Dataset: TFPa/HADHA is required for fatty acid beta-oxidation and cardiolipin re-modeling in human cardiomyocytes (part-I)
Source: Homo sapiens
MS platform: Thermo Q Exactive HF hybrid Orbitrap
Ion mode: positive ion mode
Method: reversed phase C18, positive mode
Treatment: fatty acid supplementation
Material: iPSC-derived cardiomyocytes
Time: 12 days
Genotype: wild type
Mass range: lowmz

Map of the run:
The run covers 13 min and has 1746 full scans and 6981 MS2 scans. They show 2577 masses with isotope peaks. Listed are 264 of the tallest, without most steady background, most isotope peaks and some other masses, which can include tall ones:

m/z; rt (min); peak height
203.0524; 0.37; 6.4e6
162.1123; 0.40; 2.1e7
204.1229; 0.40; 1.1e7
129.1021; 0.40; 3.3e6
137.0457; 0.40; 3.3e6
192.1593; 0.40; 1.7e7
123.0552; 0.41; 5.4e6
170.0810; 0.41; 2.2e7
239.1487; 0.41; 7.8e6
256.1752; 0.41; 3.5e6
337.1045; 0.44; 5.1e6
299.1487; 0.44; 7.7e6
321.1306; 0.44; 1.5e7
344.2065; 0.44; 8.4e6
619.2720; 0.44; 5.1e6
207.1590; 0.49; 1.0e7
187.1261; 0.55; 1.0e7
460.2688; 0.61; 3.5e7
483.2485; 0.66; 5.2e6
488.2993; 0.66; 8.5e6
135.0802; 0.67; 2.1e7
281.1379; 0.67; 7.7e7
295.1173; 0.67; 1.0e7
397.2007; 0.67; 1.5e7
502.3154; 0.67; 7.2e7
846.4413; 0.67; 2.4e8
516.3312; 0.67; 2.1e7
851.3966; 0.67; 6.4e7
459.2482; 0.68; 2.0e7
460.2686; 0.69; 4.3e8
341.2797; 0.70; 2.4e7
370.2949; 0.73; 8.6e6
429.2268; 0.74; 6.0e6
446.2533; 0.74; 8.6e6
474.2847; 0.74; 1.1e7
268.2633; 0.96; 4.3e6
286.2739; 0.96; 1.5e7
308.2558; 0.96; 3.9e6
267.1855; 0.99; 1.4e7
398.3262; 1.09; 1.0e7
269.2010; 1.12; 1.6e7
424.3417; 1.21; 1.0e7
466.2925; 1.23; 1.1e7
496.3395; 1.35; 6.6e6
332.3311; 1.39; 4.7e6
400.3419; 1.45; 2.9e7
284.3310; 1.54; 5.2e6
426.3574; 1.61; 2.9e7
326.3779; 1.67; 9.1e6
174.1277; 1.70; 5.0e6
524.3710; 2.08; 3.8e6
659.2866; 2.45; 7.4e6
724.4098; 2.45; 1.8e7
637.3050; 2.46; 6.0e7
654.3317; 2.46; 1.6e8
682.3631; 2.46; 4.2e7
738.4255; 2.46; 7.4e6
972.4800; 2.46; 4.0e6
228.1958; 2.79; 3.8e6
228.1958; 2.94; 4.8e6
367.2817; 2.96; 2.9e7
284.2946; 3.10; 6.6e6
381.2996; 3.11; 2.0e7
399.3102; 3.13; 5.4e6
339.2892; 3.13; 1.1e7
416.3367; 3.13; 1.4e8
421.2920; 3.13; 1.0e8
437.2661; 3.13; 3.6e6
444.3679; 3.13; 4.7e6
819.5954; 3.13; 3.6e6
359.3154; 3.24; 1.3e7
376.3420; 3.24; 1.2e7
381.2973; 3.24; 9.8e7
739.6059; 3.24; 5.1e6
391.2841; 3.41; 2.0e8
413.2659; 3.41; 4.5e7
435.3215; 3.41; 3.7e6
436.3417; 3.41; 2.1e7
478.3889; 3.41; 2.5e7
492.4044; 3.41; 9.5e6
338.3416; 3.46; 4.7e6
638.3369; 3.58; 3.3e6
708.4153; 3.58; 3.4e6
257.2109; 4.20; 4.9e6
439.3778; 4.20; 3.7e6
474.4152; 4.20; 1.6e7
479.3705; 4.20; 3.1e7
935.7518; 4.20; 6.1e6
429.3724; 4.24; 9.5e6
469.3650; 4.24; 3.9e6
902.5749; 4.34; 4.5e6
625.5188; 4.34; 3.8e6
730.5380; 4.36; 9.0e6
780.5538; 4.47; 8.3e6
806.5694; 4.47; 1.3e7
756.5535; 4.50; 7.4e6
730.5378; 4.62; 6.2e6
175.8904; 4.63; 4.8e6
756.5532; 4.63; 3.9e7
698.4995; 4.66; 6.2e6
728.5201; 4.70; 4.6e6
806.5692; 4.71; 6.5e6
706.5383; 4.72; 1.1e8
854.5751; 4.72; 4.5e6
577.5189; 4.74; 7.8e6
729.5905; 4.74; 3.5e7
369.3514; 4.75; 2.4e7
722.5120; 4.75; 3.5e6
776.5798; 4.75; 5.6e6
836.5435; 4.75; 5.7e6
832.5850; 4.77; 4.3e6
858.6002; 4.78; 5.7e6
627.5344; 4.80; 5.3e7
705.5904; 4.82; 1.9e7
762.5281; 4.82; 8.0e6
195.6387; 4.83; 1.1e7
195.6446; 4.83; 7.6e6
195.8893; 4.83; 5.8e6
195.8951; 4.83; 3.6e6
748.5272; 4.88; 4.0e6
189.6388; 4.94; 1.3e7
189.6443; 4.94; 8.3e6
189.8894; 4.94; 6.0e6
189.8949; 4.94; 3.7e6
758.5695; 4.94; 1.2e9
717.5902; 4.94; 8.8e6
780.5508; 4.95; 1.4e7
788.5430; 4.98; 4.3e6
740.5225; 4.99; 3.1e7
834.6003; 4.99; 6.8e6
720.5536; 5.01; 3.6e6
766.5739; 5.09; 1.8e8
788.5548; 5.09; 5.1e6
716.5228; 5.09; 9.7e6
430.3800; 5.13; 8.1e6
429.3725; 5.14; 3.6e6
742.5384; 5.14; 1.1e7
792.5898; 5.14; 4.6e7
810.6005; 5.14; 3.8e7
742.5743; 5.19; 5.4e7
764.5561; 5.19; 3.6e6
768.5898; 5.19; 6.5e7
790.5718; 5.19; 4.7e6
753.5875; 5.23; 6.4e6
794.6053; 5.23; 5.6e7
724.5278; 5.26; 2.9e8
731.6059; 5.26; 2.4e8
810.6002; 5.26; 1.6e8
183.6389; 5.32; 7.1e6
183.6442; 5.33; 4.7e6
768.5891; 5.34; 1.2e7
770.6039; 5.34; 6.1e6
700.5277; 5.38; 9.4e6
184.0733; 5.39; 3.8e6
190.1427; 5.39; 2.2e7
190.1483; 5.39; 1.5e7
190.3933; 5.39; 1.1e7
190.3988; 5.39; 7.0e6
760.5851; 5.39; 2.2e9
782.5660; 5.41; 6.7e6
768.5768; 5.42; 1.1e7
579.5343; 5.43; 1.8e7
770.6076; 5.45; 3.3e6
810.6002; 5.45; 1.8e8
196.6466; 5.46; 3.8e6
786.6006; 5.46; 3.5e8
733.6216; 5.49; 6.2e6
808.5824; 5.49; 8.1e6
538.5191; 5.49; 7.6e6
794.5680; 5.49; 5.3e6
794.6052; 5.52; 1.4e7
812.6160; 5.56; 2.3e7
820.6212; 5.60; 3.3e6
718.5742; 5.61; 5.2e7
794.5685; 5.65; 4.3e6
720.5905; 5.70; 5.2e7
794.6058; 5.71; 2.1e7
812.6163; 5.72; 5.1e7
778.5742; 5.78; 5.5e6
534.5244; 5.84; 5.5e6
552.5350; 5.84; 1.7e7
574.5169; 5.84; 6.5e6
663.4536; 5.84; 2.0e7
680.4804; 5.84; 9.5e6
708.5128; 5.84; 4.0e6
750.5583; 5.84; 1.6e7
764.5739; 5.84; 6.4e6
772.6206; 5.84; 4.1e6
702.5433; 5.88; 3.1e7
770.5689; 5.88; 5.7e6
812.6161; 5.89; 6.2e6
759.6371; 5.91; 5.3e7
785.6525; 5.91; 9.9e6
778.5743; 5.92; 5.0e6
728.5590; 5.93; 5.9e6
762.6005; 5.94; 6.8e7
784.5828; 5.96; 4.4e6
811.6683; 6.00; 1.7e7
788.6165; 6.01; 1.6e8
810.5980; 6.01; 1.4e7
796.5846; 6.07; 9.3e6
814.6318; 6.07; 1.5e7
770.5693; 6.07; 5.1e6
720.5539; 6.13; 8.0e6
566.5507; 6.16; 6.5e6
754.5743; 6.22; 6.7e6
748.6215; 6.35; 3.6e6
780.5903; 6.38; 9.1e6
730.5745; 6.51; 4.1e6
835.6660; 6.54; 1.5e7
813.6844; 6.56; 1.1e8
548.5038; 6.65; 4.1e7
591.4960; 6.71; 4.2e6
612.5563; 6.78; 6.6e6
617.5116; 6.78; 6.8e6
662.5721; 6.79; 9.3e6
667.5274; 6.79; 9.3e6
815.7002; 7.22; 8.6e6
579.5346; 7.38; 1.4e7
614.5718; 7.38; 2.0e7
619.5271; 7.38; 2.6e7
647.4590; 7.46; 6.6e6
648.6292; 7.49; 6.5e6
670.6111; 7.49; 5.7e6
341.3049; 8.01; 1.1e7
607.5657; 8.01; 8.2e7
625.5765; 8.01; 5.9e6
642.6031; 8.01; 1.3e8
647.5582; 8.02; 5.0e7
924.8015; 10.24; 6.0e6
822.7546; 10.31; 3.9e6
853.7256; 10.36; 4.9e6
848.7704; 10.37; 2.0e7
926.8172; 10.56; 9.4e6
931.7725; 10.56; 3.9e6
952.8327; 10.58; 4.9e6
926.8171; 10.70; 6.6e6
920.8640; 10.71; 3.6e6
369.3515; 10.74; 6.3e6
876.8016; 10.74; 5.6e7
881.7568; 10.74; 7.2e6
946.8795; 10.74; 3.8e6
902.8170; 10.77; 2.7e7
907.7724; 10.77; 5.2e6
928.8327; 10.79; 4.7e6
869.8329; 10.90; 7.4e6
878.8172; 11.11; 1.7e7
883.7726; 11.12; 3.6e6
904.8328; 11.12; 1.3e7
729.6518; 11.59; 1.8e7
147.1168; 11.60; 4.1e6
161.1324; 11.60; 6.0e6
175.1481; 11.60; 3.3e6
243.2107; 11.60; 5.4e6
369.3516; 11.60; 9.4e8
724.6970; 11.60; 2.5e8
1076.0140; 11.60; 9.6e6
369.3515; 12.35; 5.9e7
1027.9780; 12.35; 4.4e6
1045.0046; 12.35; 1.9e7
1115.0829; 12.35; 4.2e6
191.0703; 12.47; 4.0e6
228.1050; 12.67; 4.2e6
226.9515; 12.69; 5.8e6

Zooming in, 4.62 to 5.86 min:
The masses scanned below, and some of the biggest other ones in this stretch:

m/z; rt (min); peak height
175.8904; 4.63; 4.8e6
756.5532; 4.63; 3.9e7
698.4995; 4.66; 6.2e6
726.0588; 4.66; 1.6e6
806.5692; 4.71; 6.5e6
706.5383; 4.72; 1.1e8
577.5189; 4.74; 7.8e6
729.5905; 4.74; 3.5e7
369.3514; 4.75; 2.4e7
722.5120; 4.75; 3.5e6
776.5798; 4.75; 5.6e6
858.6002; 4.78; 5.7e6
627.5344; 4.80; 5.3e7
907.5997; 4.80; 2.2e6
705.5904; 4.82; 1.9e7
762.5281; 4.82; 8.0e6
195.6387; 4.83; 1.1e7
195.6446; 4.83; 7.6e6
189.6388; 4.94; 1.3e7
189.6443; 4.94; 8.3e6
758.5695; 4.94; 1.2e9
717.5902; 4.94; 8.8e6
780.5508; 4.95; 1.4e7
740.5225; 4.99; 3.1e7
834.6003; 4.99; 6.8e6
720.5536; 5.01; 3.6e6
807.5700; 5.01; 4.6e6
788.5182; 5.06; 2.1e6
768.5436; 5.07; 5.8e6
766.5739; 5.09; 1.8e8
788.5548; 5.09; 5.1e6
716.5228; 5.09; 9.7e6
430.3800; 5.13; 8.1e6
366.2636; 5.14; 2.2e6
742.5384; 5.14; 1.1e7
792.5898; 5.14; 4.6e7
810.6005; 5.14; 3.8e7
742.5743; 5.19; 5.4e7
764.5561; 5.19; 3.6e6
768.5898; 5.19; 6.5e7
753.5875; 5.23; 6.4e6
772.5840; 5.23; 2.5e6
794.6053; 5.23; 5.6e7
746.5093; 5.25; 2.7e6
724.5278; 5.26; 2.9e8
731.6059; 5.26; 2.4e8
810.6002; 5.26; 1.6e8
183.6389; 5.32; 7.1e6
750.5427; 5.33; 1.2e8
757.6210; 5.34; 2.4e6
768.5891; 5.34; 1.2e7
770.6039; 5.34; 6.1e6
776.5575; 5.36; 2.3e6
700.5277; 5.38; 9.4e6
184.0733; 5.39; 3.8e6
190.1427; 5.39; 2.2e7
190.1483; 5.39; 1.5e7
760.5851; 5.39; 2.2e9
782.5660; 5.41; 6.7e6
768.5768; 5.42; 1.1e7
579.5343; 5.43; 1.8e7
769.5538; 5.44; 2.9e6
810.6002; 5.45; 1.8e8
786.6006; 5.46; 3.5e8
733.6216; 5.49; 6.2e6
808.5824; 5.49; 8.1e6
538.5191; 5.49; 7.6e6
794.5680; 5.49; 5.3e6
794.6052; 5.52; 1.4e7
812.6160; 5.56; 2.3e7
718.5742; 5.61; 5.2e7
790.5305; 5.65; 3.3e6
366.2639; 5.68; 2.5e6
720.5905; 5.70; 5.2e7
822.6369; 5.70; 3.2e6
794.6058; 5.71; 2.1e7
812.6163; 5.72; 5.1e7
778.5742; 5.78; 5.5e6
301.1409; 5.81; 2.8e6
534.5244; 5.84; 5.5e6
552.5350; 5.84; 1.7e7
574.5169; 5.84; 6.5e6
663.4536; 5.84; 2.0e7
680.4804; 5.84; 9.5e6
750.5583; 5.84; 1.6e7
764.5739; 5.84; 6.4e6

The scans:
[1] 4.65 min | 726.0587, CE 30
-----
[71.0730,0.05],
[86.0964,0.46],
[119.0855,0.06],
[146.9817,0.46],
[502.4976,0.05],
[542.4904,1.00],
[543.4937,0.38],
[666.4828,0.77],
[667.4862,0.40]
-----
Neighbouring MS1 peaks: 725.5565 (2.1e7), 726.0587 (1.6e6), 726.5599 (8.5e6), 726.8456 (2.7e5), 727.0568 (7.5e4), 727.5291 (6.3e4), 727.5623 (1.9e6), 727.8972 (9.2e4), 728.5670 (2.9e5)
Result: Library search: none. Formula: undetermined. By mass alone: 119.0855 C9H11+, 86.0964 C5H12N+. Commonly read as 86.0964 (leucine or isoleucine immonium), though other structures fit.

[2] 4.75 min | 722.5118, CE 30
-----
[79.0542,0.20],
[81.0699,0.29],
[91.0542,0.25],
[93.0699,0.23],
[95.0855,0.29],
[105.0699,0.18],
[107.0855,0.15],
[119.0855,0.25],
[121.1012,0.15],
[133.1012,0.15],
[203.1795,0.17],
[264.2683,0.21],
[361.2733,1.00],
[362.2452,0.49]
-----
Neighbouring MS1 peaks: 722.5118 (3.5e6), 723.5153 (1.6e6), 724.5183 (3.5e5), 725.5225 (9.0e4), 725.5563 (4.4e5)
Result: [M+H]+ of PE O-36:6, C41H72NO7P.
Peak formulas, by exact mass: 362.2452: C18H37NO4P+ | 361.2733: C23H37O3+ | 264.2683: C18H34N+ | 203.1795: C15H23+ | 133.1012: C10H13+ | 121.1012: C9H13+ | 119.0855: C9H11+ | 107.0855: C8H11+ | 105.0699: C8H9+ | 95.0855: C7H11+ | 93.0699: C7H9+ | 91.0542: C7H7+ | 81.0699: C6H9+ | 79.0542: C6H7+

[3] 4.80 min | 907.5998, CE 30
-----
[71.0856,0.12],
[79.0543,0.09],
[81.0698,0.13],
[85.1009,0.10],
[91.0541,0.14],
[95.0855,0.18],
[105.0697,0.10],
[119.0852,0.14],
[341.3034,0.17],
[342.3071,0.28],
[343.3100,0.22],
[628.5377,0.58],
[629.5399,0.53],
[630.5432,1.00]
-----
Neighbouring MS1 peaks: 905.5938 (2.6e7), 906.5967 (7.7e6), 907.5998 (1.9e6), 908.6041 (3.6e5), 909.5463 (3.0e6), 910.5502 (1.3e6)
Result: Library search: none. Formula: undetermined. By mass alone: 119.0852 C9H11+, 105.0697 C8H9+, 95.0855 C7H11+, 91.0541 C7H7+, 85.1009 C6H13+, 81.0698 C6H9+, 79.0543 C6H7+, 71.0856 C5H11+.

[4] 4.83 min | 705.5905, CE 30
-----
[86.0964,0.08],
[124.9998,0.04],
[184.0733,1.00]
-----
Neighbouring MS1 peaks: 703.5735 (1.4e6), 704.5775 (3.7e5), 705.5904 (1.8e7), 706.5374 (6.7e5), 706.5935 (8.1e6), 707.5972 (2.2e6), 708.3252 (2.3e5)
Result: The ion is C39H82N2O6P+. Class: Sphingolipids.
Peak formulas, by exact mass: 184.0733: C5H15NO4P+ | 124.9998: C2H6O4P+ | 86.0964: C5H12N+

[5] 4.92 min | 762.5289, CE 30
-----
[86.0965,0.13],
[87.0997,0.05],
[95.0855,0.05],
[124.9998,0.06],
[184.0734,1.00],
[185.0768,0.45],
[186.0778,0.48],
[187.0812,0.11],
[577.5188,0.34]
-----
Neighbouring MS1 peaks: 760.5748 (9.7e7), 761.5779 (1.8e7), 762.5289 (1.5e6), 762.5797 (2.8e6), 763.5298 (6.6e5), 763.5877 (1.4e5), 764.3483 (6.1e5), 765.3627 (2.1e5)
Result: [M+H]+ of PS 34:1, C40H76NO10P.
Peak formulas, by exact mass: 577.5188: C37H69O4+ loss of C3H8NO6P | 184.0734: C5H15NO4P+ | 124.9998: C2H6O4P+ | 95.0855: C7H11+ | 86.0965: C5H12N+

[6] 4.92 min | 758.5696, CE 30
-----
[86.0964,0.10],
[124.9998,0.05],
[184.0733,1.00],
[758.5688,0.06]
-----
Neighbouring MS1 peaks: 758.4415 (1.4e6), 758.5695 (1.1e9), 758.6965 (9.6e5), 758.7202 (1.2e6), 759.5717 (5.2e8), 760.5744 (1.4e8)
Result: [M+H]+ of PC 34:2, C42H80NO8P.
Peak formulas, by exact mass: 758.5688: C42H81NO8P+ (precursor) | 184.0733: C5H15NO4P+ | 124.9998: C2H6O4P+ | 86.0964: C5H12N+

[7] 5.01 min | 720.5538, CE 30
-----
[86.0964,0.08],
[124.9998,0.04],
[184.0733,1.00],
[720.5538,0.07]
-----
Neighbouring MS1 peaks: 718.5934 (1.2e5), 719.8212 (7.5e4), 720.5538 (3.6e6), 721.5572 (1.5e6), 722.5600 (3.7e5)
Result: The ion is C39H79NO8P+.
Peak formulas, by exact mass: 720.5538: C39H79NO8P+ (precursor) | 184.0733: C5H15NO4P+ | 124.9998: C2H6O4P+ | 86.0964: C5H12N+

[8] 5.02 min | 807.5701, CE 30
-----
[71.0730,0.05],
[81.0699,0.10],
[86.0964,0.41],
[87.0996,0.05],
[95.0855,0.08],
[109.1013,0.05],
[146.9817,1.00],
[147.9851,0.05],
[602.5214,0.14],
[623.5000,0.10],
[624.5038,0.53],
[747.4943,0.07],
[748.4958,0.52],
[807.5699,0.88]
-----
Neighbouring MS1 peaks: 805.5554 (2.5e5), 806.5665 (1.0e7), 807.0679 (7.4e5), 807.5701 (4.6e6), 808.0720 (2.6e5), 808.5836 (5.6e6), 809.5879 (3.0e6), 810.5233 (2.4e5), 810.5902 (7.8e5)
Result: Probably PC O-36:4;O, C44H82NO8P, as [M+Na]+. What was isolated is the M+1 isotope of that ion.

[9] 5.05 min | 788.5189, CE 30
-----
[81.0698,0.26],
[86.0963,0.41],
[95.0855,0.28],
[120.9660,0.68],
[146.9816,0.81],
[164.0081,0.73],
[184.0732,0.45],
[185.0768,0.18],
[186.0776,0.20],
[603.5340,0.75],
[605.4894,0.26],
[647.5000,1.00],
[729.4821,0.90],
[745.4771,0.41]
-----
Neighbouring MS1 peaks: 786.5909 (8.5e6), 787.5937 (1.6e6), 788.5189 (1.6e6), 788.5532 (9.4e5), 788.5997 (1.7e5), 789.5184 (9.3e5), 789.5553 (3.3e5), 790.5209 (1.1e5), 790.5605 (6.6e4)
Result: The ion is C43H76NNaO8P+. Class: Glycerophospholipids. Another ion of the same compound would help confirm this.
Peak formulas, by exact mass: 745.4771: C41H71NaO8P+ loss of C2H5N | 729.4821: C41H71NaO7P+ loss of C2H5NO | 647.5000: C41H68NaO4+ loss of C2H8NO4P | 603.5340: C39H71O4+ loss of C4H5NNaO4P | 164.0081: C2H8NNaO4P+ | 146.9816: C2H5NaO4P+ | 95.0855: C7H11+ | 86.0963: C5H12N+ | 81.0698: C6H9+

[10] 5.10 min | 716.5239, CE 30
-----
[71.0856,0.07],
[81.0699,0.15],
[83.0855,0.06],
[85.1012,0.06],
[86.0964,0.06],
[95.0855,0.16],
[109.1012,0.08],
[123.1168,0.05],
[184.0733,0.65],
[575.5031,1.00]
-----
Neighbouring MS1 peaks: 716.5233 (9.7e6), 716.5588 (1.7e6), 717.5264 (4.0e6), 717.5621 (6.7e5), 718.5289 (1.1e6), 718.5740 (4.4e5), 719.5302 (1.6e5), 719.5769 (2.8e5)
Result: The ion is C39H75NO8P+.
Peak formulas, by exact mass: 575.5031: C37H67O4+ loss of C2H8NO4P | 184.0733: C5H15NO4P+ | 123.1168: C9H15+ | 109.1012: C8H13+ | 95.0855: C7H11+ | 86.0964: C5H12N+ | 85.1012: C6H13+ | 83.0855: C6H11+ | 81.0699: C6H9+ | 71.0856: C5H11+

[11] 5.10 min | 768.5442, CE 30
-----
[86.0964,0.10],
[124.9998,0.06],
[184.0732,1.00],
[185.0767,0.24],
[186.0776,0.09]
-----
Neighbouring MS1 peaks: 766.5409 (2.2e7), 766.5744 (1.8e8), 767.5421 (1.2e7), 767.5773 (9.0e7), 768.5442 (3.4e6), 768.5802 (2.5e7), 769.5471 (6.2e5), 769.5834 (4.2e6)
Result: Ion formula probably C43H77NO8P+. What was isolated is the M+2 isotope of that ion. The spectrum may be mixed.

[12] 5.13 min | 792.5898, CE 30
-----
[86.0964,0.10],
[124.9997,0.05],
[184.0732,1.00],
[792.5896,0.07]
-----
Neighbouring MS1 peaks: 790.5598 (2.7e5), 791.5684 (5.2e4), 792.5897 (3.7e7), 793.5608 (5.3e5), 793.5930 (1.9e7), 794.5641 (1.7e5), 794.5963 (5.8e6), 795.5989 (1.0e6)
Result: [M+H]+ of PC O-38:6, C46H82NO7P.
Peak formulas, by exact mass: 792.5896: C46H83NO7P+ (precursor) | 184.0732: C5H15NO4P+ | 124.9997: C2H6O4P+ | 86.0964: C5H12N+

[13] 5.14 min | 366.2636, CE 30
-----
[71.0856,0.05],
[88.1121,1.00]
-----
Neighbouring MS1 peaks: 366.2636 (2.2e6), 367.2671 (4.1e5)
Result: Ion formula probably C21H36NO4+.
Peak formulas, by exact mass: 88.1121: C5H14N+ | 71.0856: C5H11+

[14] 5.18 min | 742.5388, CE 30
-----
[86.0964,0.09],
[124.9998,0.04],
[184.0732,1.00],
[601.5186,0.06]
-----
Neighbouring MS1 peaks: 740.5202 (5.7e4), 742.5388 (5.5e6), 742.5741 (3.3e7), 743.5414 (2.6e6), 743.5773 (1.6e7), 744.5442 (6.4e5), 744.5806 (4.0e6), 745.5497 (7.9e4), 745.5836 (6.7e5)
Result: The ion is C41H77NO8P+.
Peak formulas, by exact mass: 601.5186: C39H69O4+ loss of C2H8NO4P | 184.0732: C5H15NO4P+ | 124.9998: C2H6O4P+ | 86.0964: C5H12N+

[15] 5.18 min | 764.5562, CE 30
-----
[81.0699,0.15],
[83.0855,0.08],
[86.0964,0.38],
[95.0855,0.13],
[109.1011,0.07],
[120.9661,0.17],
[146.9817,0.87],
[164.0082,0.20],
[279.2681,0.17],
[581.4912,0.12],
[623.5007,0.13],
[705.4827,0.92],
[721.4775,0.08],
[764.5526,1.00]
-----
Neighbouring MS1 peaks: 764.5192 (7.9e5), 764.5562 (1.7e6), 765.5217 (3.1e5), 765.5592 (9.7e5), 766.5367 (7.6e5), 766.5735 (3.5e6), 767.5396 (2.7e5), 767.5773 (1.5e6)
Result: The ion is C42H80NNaO7P+. Class: Glycerophospholipids.
Peak formulas, by exact mass: 764.5526: C42H80NNaO7P+ (precursor) | 705.4827: C39H71NaO7P+ loss of C3H9N | 279.2681: C19H35O+ | 164.0082: C2H8NNaO4P+ | 146.9817: C2H5NaO4P+ | 109.1011: C8H13+ | 95.0855: C7H11+ | 86.0964: C5H12N+ | 83.0855: C6H11+ | 81.0699: C6H9+

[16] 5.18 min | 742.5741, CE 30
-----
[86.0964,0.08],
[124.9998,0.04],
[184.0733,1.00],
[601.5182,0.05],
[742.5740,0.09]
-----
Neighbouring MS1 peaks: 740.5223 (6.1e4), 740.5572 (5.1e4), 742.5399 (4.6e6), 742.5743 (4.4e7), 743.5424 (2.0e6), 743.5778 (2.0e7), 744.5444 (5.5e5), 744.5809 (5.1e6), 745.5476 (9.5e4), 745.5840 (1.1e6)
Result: Probably PC O-34:3, C42H80NO7P, as [M+H]+.
Peak formulas, by exact mass: 742.5740: C42H81NO7P+ (precursor) | 601.5182: C39H69O4+ | 184.0733: C5H15NO4P+ | 124.9998: C2H6O4P+ | 86.0964: C5H12N+

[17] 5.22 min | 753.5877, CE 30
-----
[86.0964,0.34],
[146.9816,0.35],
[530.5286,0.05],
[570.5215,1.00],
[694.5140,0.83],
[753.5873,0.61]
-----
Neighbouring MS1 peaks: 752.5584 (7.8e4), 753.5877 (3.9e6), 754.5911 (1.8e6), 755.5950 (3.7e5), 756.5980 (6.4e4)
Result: [M+Na]+ of SM 36:1;O2, C41H83N2O6P.
Peak formulas, by exact mass: 753.5873: C41H83N2NaO6P+ (precursor) | 694.5140: C38H74NNaO6P+ loss of C3H9N | 570.5215: C36H69NNaO2+ loss of C5H14NO4P | 530.5286: C36H68NO+ | 146.9816: C2H5NaO4P+ | 86.0964: C5H12N+

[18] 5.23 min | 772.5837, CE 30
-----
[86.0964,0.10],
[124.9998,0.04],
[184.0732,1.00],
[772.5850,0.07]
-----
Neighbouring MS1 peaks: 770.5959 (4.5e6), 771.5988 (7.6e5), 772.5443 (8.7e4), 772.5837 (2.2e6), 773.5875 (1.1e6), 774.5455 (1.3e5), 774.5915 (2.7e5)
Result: C43H83NO8P+; most likely C43H82NO8P as [M+H]+. No structure assigned.
Peak formulas, by exact mass: 772.5850: C43H83NO8P+ (precursor) | 184.0732: C5H15NO4P+ | 124.9998: C2H6O4P+ | 86.0964: C5H12N+

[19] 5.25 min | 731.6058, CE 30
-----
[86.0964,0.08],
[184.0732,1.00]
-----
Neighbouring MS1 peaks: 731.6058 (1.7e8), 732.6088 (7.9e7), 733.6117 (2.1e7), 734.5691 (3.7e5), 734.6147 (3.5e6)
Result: The ion is C41H84N2O6P+.
Peak formulas, by exact mass: 184.0732: C5H15NO4P+ | 86.0964: C5H12N+

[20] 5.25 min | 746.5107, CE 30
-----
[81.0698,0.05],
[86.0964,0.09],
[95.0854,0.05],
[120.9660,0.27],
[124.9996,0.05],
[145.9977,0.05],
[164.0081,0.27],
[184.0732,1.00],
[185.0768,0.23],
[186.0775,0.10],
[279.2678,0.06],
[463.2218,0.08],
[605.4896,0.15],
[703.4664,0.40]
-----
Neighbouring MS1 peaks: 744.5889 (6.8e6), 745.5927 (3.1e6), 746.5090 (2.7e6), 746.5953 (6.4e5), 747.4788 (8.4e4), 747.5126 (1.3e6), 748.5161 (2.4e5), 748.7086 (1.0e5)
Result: Ion formula probably C41H74NNaO7P+.
Peak formulas, by exact mass: 703.4664: C39H69NaO7P+ loss of C2H5N | 605.4896: C39H66NaO3+ loss of C2H8NO4P | 463.2218: C23H37NaO6P+ | 279.2678: C19H35O+ | 164.0081: C2H8NNaO4P+ | 145.9977: C2H6NNaO3P+ | 95.0854: C7H11+ | 86.0964: C5H12N+ | 81.0698: C6H9+

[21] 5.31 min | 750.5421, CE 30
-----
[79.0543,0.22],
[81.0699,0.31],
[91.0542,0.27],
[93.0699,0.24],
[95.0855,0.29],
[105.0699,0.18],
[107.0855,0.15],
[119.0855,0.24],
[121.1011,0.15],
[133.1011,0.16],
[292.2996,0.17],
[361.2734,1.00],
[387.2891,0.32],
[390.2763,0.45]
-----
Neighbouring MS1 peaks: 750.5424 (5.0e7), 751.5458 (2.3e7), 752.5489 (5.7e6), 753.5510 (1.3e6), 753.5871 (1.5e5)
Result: [M+H]+ of PE O-38:6, C43H76NO7P.
Peak formulas, by exact mass: 390.2763: C20H41NO4P+ | 387.2891: C25H39O3+ | 361.2734: C23H37O3+ | 292.2996: C20H38N+ | 133.1011: C10H13+ | 121.1011: C9H13+ | 119.0855: C9H11+ | 107.0855: C8H11+ | 105.0699: C8H9+ | 95.0855: C7H11+ | 93.0699: C7H9+ | 91.0542: C7H7+ | 81.0699: C6H9+ | 79.0543: C6H7+

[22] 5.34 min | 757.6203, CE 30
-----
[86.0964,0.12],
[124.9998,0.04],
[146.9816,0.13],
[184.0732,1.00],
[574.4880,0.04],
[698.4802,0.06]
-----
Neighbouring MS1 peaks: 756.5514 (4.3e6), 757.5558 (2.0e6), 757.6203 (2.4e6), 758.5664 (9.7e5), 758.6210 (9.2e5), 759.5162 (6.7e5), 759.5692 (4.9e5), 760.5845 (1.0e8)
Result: [M+H]+ of SM 38:2;O2, C43H85N2O6P.
Peak formulas, by exact mass: 184.0732: C5H15NO4P+ | 124.9998: C2H6O4P+ | 86.0964: C5H12N+

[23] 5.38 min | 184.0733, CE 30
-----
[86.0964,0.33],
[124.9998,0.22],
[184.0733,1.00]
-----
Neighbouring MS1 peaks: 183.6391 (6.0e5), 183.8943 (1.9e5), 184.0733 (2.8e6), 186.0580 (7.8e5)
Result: The ion is C5H15NO4P+. Possibly formed in the source.
Peak formulas, by exact mass: 184.0733: C5H15NO4P+ (precursor) | 124.9998: C2H6O4P+ loss of C3H9N | 86.0964: C5H12N+ loss of H3PO4

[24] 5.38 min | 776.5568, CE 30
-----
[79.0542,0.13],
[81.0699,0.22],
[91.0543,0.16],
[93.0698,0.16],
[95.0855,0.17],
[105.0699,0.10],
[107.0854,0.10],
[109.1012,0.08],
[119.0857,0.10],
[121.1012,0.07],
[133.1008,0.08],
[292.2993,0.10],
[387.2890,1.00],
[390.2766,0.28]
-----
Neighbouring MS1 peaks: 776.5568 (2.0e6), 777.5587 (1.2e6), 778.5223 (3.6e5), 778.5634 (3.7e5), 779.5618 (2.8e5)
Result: C45H79NO7P+; most likely C45H78NO7P as [M+H]+. No structure assigned. Class: Glycerophospholipids.
Peak formulas, by exact mass: 390.2766: C20H41NO4P+ | 387.2890: C25H39O3+ | 292.2993: C20H38N+ | 133.1008: C10H13+ | 121.1012: C9H13+ | 119.0857: C9H11+ | 109.1012: C8H13+ | 107.0854: C8H11+ | 105.0699: C8H9+ | 95.0855: C7H11+ | 93.0698: C7H9+ | 91.0543: C7H7+ | 81.0699: C6H9+ | 79.0542: C6H7+

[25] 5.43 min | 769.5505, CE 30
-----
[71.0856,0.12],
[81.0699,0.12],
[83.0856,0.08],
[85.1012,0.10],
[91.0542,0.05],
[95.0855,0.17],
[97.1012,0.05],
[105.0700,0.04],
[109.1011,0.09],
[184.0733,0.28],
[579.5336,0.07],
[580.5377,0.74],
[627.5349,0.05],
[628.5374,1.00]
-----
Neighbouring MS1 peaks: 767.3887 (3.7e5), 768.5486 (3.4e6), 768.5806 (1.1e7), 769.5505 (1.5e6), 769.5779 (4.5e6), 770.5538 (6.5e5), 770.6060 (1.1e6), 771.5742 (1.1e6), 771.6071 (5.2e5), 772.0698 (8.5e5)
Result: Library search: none. Formula: undetermined. By mass alone: 109.1011 C8H13+, 95.0855 C7H11+, 91.0542 C7H7+, 85.1012 C6H13+, 83.0856 C6H11+, 81.0699 C6H9+, 71.0856 C5H11+. The spectrum may be mixed.

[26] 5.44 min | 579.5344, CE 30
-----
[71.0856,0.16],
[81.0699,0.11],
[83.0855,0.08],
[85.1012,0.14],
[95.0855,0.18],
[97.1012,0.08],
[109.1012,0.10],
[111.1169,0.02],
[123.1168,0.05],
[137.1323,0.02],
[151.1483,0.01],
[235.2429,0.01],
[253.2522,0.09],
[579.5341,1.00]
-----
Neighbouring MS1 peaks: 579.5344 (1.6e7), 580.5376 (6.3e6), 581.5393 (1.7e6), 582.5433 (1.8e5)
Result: The ion is C37H71O4+.
Peak formulas, by exact mass: 579.5341: C37H71O4+ (precursor) | 253.2522: C17H33O+ | 235.2429: C17H31+ | 151.1483: C11H19+ | 137.1323: C10H17+ | 123.1168: C9H15+ | 111.1169: C8H15+ | 109.1012: C8H13+ | 97.1012: C7H13+ | 95.0855: C7H11+ | 85.1012: C6H13+ | 83.0855: C6H11+ | 81.0699: C6H9+ | 71.0856: C5H11+

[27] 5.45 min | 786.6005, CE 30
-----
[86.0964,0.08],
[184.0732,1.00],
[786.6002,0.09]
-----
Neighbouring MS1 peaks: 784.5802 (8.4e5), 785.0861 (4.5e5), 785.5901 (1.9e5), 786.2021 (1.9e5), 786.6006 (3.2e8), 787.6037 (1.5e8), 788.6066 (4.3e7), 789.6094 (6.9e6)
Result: The ion is C44H85NO8P+.
Peak formulas, by exact mass: 786.6002: C44H85NO8P+ (precursor) | 184.0732: C5H15NO4P+ | 86.0964: C5H12N+

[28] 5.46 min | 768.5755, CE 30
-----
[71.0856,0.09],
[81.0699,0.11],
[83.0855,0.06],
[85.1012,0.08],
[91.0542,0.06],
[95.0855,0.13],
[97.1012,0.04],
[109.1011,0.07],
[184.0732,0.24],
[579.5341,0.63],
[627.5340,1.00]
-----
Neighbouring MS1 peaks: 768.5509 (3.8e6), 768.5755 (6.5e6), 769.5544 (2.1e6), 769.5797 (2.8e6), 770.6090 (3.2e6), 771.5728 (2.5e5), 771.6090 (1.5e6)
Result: Formula only (level 4): ion C40H83NO10P+; adduct uncertain.
Peak formulas, by exact mass: 579.5341: C37H71O4+ | 184.0732: C5H15NO4P+ | 109.1011: C8H13+ | 97.1012: C7H13+ | 95.0855: C7H11+ | 91.0542: C7H7+ | 85.1012: C6H13+ | 83.0855: C6H11+ | 81.0699: C6H9+ | 71.0856: C5H11+

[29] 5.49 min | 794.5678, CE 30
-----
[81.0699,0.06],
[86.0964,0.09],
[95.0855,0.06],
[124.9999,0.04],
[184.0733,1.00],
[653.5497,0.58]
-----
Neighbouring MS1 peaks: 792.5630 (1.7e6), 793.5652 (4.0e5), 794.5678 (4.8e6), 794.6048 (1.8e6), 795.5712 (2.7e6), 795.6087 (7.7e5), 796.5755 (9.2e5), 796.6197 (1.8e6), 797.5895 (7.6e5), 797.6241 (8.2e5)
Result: The ion is C45H81NO8P+.
Peak formulas, by exact mass: 653.5497: C43H73O4+ loss of C2H8NO4P | 184.0733: C5H15NO4P+ | 124.9999: C2H6O4P+ | 95.0855: C7H11+ | 86.0964: C5H12N+ | 81.0699: C6H9+

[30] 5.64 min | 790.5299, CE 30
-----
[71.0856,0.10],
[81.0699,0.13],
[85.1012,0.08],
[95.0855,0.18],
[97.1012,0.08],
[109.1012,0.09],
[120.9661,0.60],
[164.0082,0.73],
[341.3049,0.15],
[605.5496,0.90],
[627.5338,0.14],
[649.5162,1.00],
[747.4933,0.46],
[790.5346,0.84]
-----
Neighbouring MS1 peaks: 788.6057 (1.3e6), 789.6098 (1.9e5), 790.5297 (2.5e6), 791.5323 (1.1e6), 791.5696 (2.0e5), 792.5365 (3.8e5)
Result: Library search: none. Formula: undetermined. By mass alone: 109.1012 C8H13+, 97.1012 C7H13+, 95.0855 C7H11+, 85.1012 C6H13+, 81.0699 C6H9+, 71.0856 C5H11+.

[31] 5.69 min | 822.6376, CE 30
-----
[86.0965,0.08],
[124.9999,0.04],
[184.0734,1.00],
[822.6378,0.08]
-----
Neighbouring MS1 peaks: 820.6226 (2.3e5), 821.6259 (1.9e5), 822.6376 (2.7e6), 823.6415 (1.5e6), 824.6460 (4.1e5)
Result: C48H89NO7P+; most likely C48H88NO7P as [M+H]+. No structure assigned.
Peak formulas, by exact mass: 822.6378: C48H89NO7P+ (precursor) | 184.0734: C5H15NO4P+ | 124.9999: C2H6O4P+ | 86.0965: C5H12N+

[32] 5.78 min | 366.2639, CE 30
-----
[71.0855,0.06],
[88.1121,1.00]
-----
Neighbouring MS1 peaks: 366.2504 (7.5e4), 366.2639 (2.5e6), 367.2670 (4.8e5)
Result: Ion formula probably C21H36NO4+.
Peak formulas, by exact mass: 88.1121: C5H14N+ | 71.0855: C5H11+

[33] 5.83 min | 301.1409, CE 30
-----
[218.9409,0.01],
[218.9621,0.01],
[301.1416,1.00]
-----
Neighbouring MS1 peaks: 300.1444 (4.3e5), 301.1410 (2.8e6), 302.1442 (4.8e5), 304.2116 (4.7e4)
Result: The ion is C16H22NaO4+. Another ion of the same compound would help confirm this.

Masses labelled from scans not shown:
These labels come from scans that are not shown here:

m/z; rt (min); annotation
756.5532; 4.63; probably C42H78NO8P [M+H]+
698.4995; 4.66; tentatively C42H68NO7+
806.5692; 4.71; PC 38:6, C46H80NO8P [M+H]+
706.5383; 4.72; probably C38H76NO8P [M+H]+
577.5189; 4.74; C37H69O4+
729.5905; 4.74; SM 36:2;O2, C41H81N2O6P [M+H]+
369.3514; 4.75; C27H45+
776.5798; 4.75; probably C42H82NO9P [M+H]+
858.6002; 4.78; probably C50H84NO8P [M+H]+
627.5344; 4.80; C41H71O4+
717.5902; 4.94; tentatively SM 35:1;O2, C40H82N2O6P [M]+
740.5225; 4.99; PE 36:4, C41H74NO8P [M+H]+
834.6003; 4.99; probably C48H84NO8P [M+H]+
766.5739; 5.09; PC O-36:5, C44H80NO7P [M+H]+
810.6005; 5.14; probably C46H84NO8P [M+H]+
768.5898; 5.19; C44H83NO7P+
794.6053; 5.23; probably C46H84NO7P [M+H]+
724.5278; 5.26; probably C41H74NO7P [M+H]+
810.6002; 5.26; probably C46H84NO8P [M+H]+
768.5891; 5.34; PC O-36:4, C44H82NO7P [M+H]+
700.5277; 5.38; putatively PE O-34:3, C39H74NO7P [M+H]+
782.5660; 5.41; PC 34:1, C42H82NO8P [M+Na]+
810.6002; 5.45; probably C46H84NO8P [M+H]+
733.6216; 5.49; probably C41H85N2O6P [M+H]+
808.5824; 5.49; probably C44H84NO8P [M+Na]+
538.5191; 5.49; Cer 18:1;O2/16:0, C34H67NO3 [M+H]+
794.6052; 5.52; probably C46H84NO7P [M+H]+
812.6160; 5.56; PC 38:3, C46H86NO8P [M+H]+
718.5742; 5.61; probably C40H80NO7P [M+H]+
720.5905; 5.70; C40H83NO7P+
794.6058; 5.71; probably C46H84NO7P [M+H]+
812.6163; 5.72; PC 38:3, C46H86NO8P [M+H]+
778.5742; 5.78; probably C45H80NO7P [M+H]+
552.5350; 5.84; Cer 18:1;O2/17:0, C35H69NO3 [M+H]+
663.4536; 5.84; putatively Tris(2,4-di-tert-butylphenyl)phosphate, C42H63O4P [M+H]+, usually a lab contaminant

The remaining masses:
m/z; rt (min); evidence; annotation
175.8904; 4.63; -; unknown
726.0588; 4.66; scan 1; unknown
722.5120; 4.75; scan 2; PE O-36:6, C41H72NO7P [M+H]+
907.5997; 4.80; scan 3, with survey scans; probably an isotope peak of 904.5906
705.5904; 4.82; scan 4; C39H82N2O6P+
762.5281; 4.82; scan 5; PS 34:1, C40H76NO10P [M+H]+
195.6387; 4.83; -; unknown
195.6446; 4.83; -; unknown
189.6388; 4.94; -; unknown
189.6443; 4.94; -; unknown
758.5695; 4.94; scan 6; PC 34:2, C42H80NO8P [M+H]+
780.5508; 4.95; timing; probably [M+Na]+ of the molecule that gives 758.5695 (PC 34:2)
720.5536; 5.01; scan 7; C39H79NO8P+
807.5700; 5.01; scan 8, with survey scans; probably an isotope peak of 806.5664
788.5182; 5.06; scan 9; probably C43H76NNaO8P+
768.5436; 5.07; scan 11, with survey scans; probably an isotope peak of 766.5392
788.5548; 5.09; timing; probably [M+Na]+ of the molecule that gives 766.5739 (PC O-36:5)
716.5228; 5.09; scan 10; C39H75NO8P+
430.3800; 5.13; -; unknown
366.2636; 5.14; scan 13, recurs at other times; tentatively C21H36NO4+ (perhaps background, or a peak's tail)
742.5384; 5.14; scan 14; C41H77NO8P+
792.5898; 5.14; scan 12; PC O-38:6, C46H82NO7P [M+H]+
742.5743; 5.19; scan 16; likely PC O-34:3, C42H80NO7P [M+H]+
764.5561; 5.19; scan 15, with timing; probably [M+Na]+ of the molecule that gives 742.5743 (likely PC O-34:3)
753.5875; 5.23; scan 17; SM 36:1;O2, C41H83N2O6P [M+Na]+
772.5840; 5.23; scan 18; probably C43H82NO8P [M+H]+
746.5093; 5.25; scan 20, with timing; probably [M+Na]+ of the molecule that gives 724.5278 (C41H74NO7P)
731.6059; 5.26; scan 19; C41H84N2O6P+
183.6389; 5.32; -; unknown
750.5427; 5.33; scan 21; PE O-38:6, C43H76NO7P [M+H]+
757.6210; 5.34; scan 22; SM 38:2;O2, C43H85N2O6P [M+H]+
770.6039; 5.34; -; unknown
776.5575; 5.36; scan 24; probably C45H78NO7P [M+H]+
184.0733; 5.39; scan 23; C5H15NO4P+
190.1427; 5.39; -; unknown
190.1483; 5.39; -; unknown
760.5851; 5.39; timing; probably [M+H]+ of the molecule that gives 782.5660 (PC 34:1)
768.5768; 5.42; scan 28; C40H83NO10P+
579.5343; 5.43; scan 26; C37H71O4+
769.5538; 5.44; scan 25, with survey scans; probably an isotope peak of 768.5502
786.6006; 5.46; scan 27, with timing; probably [M+H]+ of the molecule that gives 808.5824 (C44H84NO8P)
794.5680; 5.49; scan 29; C45H81NO8P+
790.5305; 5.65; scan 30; unknown
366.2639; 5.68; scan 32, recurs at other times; tentatively C21H36NO4+ (perhaps background, or a peak's tail)
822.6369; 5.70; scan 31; probably C48H88NO7P [M+H]+
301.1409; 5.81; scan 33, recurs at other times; probably C16H22NaO4+ (perhaps background, or a peak's tail)
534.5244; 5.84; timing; probably [M+H-H2O]+ of the molecule that gives 552.5350 (Cer 18:1;O2/17:0)
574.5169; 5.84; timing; probably [M+Na]+ of the molecule that gives 552.5350 (Cer 18:1;O2/17:0)
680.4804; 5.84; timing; probably [M+NH4]+ of the molecule that gives 663.4536 (putatively Tris(2,4-di-tert-butylphenyl)phosphate), usually a lab contaminant
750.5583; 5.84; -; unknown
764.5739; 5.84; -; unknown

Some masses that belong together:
- At 4.94 min, 2 masses probably come from one molecule, PC 34:2 (C42H80NO8P): 758.5695 [M+H]+ and 780.5508 [M+Na]+.
- At 5.09 min, 2 masses probably come from one molecule, PC O-36:5 (C44H80NO7P): 766.5739 [M+H]+ and 788.5548 [M+Na]+.
- At 5.19 min, 2 masses probably come from one molecule, likely PC O-34:3 (C42H80NO7P): 742.5743 [M+H]+ and 764.5561 [M+Na]+.
- At 5.26 min, 2 masses probably come from one molecule, C41H74NO7P: 724.5278 [M+H]+ and 746.5093 [M+Na]+.
- At 5.41 min, 2 masses probably come from one molecule, PC 34:1 (C42H82NO8P): 782.5660 [M+Na]+ and 760.5851 [M+H]+.
- At 5.49 min, 2 masses probably come from one molecule, C44H84NO8P: 808.5824 [M+Na]+ and 786.6006 [M+H]+.
- At 5.84 min, 2 masses probably come from one molecule, putatively Tris(2,4-di-tert-butylphenyl)phosphate (C42H63O4P), usually a lab contaminant: 663.4536 [M+H]+ and 680.4804 [M+NH4]+.
- At 5.84 min, 3 masses probably come from one molecule, Cer 18:1;O2/17:0 (C35H69NO3): 552.5350 [M+H]+, 574.5169 [M+Na]+ and 534.5244 [M+H-H2O]+.